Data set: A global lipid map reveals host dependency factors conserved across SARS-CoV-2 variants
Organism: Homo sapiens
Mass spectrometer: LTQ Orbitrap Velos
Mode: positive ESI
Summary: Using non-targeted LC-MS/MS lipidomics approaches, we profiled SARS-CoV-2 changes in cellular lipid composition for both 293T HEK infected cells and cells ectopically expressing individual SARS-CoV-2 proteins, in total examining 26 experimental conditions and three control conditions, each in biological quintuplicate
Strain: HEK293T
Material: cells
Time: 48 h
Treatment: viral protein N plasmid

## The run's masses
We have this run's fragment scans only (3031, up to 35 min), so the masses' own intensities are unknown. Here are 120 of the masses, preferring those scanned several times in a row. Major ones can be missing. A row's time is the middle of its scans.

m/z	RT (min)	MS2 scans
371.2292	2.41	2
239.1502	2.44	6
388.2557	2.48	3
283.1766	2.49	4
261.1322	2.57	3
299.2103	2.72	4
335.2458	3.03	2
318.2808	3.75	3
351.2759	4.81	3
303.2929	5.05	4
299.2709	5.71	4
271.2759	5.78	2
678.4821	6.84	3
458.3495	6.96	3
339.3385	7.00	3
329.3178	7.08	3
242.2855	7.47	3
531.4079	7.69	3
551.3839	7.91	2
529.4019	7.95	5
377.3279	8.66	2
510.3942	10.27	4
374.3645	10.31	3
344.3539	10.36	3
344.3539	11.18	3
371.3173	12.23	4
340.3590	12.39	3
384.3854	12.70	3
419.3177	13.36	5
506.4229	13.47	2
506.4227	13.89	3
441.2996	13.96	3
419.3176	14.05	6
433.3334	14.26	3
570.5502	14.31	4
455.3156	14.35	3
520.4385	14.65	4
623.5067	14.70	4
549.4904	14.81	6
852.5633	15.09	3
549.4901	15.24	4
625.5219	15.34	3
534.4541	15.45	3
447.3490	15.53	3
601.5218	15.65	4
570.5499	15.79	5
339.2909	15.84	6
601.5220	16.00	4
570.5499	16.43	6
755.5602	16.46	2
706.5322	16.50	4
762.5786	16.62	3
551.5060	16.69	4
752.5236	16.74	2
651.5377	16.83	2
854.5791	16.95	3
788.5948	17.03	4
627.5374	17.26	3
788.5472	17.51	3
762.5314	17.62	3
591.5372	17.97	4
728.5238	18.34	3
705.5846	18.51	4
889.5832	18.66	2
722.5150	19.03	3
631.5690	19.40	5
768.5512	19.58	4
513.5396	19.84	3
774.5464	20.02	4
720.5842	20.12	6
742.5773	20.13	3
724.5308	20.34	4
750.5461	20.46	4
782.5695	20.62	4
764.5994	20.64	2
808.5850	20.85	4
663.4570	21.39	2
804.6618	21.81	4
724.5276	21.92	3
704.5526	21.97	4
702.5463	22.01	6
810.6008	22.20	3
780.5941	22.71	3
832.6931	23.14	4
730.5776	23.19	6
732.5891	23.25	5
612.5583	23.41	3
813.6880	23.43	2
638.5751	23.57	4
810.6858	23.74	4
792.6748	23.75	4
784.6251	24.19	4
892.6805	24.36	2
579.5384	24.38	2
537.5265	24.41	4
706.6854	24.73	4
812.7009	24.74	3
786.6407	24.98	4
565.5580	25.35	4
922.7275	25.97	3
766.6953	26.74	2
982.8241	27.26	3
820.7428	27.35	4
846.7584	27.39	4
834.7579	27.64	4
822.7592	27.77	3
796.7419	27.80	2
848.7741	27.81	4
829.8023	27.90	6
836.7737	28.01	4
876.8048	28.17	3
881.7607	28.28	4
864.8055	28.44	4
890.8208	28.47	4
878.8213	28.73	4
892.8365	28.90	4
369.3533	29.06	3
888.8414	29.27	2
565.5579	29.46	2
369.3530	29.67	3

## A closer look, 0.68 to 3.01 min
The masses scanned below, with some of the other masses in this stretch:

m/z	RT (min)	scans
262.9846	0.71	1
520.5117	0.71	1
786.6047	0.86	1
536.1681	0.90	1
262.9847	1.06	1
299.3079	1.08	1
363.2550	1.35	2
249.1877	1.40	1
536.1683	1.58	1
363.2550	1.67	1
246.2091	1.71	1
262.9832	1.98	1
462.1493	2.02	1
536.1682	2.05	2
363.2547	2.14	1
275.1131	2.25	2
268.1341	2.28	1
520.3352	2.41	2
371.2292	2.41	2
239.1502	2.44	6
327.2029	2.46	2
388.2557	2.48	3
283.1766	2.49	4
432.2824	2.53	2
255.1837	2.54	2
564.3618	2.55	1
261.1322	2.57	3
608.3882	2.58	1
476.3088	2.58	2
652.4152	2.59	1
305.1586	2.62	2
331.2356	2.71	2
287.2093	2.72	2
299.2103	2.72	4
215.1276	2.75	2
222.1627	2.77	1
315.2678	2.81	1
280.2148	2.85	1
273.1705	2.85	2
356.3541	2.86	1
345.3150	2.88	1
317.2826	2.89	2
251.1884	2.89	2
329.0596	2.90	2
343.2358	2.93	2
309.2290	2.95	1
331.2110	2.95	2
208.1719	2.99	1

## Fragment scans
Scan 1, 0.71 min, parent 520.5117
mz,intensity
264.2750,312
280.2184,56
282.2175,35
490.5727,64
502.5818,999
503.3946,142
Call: Tentative composition C34H66NO2+. Some main peaks are unassigned, so the spectrum may be mixed.

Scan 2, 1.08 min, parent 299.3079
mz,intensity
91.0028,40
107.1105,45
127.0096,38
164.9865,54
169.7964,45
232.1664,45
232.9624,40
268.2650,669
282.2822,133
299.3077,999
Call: Precursor loses NH3 to 282.2822, CH5N to 268.2650. Tentative formulas, best first: C18H39N2O+ 0.33.

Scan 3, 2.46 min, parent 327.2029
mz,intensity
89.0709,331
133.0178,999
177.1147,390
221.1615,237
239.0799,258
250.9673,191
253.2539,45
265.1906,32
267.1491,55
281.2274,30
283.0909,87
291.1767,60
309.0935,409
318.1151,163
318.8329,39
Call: Ion formula C14H31O8+; adduct and structure open. This scan alone may not settle the call. Some main peaks are unassigned, so the spectrum may be mixed.

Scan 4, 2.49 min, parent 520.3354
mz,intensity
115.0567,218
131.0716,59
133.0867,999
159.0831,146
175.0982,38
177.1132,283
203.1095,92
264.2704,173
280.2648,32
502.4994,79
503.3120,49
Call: [M+NH4]+ of C22H46O12, probably undecaethylene glycol, OCCOCCOCCOCCOCCOCCOCCOCCOCCOCCOCCO. Estimated probability 0.80. Class: Organooxygen compounds.
Candidates for C22H46O12 [M+NH4]+, with the chance of each: undecaethylene glycol, OCCOCCOCCOCCOCCOCCOCCOCCOCCOCCOCCO: 0.80 | something else: 0.20
Assigned peaks: 131.0716 C6H11O3+ | 133.0867 C6H13O3+ (piece *CCOCCOCCO) | 177.1132 C8H17O4+ (piece *CCOCCOCCOCCO) | 264.2704 C18H34N+

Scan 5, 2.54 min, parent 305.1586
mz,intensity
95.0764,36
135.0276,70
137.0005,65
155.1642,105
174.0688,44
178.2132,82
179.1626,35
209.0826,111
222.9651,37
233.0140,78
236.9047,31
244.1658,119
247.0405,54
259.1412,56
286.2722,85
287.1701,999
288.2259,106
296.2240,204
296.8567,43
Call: Tentative composition C12H26NaO7+. Another ion of the same compound would help confirm this. Some main peaks are unassigned, so the spectrum may be mixed.

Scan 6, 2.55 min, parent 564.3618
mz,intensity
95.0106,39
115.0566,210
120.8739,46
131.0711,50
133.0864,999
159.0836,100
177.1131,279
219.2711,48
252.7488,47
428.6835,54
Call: [M+NH4]+ of C24H50O13, probably dodecaethylene glycol, OCCOCCOCCOCCOCCOCCOCCOCCOCCOCCOCCOCCO. Estimated probability 0.74. Class: Organooxygen compounds.
Candidates for C24H50O13 [M+NH4]+, with the chance of each: dodecaethylene glycol, OCCOCCOCCOCCOCCOCCOCCOCCOCCOCCOCCOCCO: 0.74 | something else: 0.26
Assigned peaks: 131.0711 C6H11O3+ | 133.0864 C6H13O3+ (piece *CCOCCOCCO) | 177.1131 C8H17O4+ (piece *CCOCCOCCOCCO)

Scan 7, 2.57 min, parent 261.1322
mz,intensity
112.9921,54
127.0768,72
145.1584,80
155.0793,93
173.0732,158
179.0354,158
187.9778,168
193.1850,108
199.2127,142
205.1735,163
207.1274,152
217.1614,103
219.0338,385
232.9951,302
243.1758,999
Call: Tentative composition C10H22NaO6+. This scan alone may not settle the call. Some main peaks are unassigned, so the spectrum may be mixed.

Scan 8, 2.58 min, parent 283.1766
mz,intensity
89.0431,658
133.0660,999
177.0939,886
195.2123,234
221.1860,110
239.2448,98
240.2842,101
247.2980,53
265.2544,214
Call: Ion formula C12H27O7+; adduct and structure open. This scan alone may not settle the call.

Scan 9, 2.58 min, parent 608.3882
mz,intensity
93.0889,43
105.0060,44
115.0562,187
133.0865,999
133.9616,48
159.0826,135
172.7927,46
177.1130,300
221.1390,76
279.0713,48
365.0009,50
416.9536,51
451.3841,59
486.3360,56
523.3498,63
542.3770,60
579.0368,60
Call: [M+NH4]+ of C26H54O14, probably HO-PEG13-OH, OCCOCCOCCOCCOCCOCCOCCOCCOCCOCCOCCOCCOCCO. This scan alone may not settle the call. Estimated probability 0.73.
Candidates for C26H54O14 [M+NH4]+, with the chance of each: HO-PEG13-OH, OCCOCCOCCOCCOCCOCCOCCOCCOCCOCCOCCOCCOCCO: 0.73 | something else: 0.27
Assigned peaks: 133.0865 C6H13O3+ (piece *CCOCCOCCO) | 177.1130 C8H17O4+ (piece *CCOCCOCCOCCO) | 221.1390 C10H21O5+ (piece *CCOCCOCCOCCOCCO)

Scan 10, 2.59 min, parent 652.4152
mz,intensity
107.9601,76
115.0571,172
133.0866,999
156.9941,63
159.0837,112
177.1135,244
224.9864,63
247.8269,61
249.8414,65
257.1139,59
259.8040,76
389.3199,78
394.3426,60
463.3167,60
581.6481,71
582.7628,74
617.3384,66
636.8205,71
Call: [M+NH4]+ of C28H58O15, probably HO-PEG14-OH, OCCOCCOCCOCCOCCOCCOCCOCCOCCOCCOCCOCCOCCOCCO. Estimated probability 0.77.
Candidates for C28H58O15 [M+NH4]+, with the chance of each: HO-PEG14-OH, OCCOCCOCCOCCOCCOCCOCCOCCOCCOCCOCCOCCOCCOCCO: 0.77 | something else: 0.23
Assigned peaks: 133.0866 C6H13O3+ (piece *CCOCCOCCO) | 177.1135 C8H17O4+ (piece *CCOCCOCCOCCO)

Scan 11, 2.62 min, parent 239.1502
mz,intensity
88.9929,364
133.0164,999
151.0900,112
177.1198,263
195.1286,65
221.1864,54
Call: Ion formula C10H23O6+; adduct and structure open. This scan alone may not settle the call. Some main peaks are unassigned, so the spectrum may be mixed.

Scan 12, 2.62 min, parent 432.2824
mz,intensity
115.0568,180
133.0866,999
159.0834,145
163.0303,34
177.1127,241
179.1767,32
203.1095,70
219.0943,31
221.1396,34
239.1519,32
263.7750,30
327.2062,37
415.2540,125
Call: [M+NH4]+ of C18H38O10, probably Nonaethylene glycol, OCCOCCOCCOCCOCCOCCOCCOCCOCCO. Estimated probability 0.73. Class: Organooxygen compounds. This scan alone may not settle the call.
Candidates for C18H38O10 [M+NH4]+, with the chance of each: Nonaethylene glycol, OCCOCCOCCOCCOCCOCCOCCOCCOCCO: 0.73 | something else: 0.27
Assigned peaks: 133.0866 C6H13O3+ (piece *CCOCCOCCO) | 177.1127 C8H17O4+ (piece *CCOCCOCCOCCO)

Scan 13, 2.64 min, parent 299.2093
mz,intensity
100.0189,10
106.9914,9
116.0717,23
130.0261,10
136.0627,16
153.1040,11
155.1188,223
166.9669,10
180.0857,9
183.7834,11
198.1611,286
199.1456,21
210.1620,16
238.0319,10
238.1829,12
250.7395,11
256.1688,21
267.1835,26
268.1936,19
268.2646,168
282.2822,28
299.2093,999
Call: Low-mass fragments fit 155.1188 C8H15N2O+.

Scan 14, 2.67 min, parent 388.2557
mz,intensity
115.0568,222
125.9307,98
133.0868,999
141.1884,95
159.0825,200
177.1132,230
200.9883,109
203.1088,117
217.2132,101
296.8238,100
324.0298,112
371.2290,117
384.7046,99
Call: [M+NH4]+ of C16H34O9, probably Octaethylene glycol, OCCOCCOCCOCCOCCOCCOCCOCCO. Estimated probability 0.77.
Candidates for C16H34O9 [M+NH4]+, with the chance of each: Octaethylene glycol, OCCOCCOCCOCCOCCOCCOCCOCCO: 0.77 | something else: 0.23
Assigned peaks: 133.0868 C6H13O3+ (piece *CCOCCOCCO) | 177.1132 C8H17O4+ (piece *CCOCCOCCOCCO) | 371.2290 C16H35O9+ (NH3 lost)

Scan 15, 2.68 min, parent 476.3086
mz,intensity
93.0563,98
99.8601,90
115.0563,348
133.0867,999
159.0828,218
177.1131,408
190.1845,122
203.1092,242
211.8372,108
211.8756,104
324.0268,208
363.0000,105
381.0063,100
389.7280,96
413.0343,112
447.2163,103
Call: Tentative composition C20H46NO11+. This scan alone may not settle the call.

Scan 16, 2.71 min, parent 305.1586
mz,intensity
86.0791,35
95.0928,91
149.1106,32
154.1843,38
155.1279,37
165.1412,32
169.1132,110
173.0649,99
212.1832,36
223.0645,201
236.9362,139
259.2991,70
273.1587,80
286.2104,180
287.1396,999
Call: Ion formula C12H26NaO7+; adduct and structure open. Another ion of the same compound would help confirm this. Some main peaks are unassigned, so the spectrum may be mixed.

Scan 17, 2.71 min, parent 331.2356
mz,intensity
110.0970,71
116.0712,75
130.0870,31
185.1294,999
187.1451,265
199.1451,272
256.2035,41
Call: Tentative formulas, best first: C15H31N4O4+ 0.78. The first would be C15H30N4O4 as [M+H]+. Assuming C15H31N4O4+: peaks explained: 256.2035 C13H26N3O2+, 199.1451 C10H19N2O2+, 187.1451 C9H19N2O2+, 185.1294 C9H17N2O2+, 116.0712 C5H10NO2+, 110.0970 C7H12N+.

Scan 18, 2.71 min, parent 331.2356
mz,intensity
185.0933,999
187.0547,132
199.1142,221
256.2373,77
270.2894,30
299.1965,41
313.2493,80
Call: Tentative formulas, best first: C15H31N4O4+ 0.09.

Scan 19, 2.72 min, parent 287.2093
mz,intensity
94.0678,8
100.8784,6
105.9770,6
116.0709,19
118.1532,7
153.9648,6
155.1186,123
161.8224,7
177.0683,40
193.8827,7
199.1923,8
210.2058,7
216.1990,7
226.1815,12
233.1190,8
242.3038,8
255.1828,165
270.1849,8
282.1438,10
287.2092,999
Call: Precursor loses CH4O to 255.1828. Tentative formulas, best first: C13H27N4O3+ 0.83. The first would be C13H26N4O3 as [M+H]+. Assuming C13H27N4O3+: assigned ions: 255.1828 C12H23N4O2+, 199.1923 C10H23N4+, 155.1186 C8H15N2O+, 116.0709 C5H10NO2+.

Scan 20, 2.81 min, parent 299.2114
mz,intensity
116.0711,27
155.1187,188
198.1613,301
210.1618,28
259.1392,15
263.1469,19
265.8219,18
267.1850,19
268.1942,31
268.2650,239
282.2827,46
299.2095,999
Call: Low-mass fragments fit 155.1187 C8H15N2O+.

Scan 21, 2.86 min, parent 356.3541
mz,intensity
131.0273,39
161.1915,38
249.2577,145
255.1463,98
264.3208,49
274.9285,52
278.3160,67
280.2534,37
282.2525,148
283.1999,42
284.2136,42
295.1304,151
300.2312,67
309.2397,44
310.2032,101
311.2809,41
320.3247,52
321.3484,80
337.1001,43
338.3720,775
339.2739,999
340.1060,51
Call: Tentative composition C22H46NO2+. Some main peaks are unassigned, so the spectrum may be mixed.

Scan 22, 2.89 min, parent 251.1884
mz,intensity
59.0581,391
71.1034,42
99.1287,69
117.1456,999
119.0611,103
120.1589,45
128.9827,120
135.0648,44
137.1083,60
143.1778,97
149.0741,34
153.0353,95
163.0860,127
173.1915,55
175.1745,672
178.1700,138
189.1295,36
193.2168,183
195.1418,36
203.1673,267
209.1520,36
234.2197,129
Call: Low-mass fragments fit 137.1083 C8H13N2+, 119.0611 C7H7N2+.

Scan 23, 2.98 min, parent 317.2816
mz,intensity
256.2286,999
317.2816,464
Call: Tentative composition C17H37N2O3+. Another ion of the same compound would help confirm this. Estimated probability 0.64.
Assigned peaks: 256.2286 C15H30NO2+ (C2H7NO lost) | 317.2816 C17H37N2O3+ precursor

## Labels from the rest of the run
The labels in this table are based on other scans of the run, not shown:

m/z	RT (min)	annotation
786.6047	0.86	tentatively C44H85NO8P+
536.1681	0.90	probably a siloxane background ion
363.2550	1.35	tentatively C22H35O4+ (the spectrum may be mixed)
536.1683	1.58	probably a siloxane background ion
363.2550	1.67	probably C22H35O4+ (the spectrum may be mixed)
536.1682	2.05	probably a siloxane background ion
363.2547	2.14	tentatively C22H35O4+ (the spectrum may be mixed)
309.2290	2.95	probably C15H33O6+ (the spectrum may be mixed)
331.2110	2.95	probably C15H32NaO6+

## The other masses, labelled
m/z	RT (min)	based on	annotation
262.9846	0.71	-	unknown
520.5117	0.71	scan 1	tentatively C34H66NO2+ (the spectrum may be mixed)
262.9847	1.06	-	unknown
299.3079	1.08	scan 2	unknown
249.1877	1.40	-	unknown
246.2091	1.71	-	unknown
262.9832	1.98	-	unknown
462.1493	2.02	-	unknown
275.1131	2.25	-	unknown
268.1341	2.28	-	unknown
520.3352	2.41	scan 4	likely undecaethylene glycol, C22H46O12 [M+NH4]+, usually a lab contaminant
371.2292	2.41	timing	probably [M+H]+ of the molecule that gives 388.2557 (likely Octaethylene glycol), usually a lab contaminant
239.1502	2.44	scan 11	probably C10H23O6+ (the spectrum may be mixed)
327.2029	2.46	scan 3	probably C14H31O8+ (the spectrum may be mixed)
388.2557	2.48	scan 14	likely Octaethylene glycol, C16H34O9 [M+NH4]+, usually a lab contaminant
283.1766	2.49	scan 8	probably C12H27O7+
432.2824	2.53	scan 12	likely Nonaethylene glycol, C18H38O10 [M+NH4]+, usually a lab contaminant
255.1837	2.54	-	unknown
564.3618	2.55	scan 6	likely dodecaethylene glycol, C24H50O13 [M+NH4]+, usually a lab contaminant
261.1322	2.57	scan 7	tentatively C10H22NaO6+ (the spectrum may be mixed)
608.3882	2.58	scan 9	likely HO-PEG13-OH, C26H54O14 [M+NH4]+, usually a lab contaminant
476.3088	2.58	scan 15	tentatively C20H46NO11+, in a PEG-type series, so probably a contaminant
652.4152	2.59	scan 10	likely HO-PEG14-OH, C28H58O15 [M+NH4]+, usually a lab contaminant
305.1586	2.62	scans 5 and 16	tentatively C12H26NaO7+ (the spectrum may be mixed)
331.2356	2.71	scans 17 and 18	unknown
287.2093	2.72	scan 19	unknown
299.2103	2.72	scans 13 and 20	unknown
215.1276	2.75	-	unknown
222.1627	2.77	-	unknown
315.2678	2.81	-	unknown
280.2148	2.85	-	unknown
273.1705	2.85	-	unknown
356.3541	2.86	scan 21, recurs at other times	tentatively C22H46NO2+ (the spectrum may be mixed) (perhaps background, or a peak's tail)
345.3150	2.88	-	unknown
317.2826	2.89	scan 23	tentatively C17H37N2O3+
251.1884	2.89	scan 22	unknown
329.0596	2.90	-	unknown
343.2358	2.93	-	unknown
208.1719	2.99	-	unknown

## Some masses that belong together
- At 2.48 min, 2 masses probably come from one molecule, likely Octaethylene glycol (C16H34O9), usually a lab contaminant: 388.2557 [M+NH4]+ and 371.2292 [M+H]+.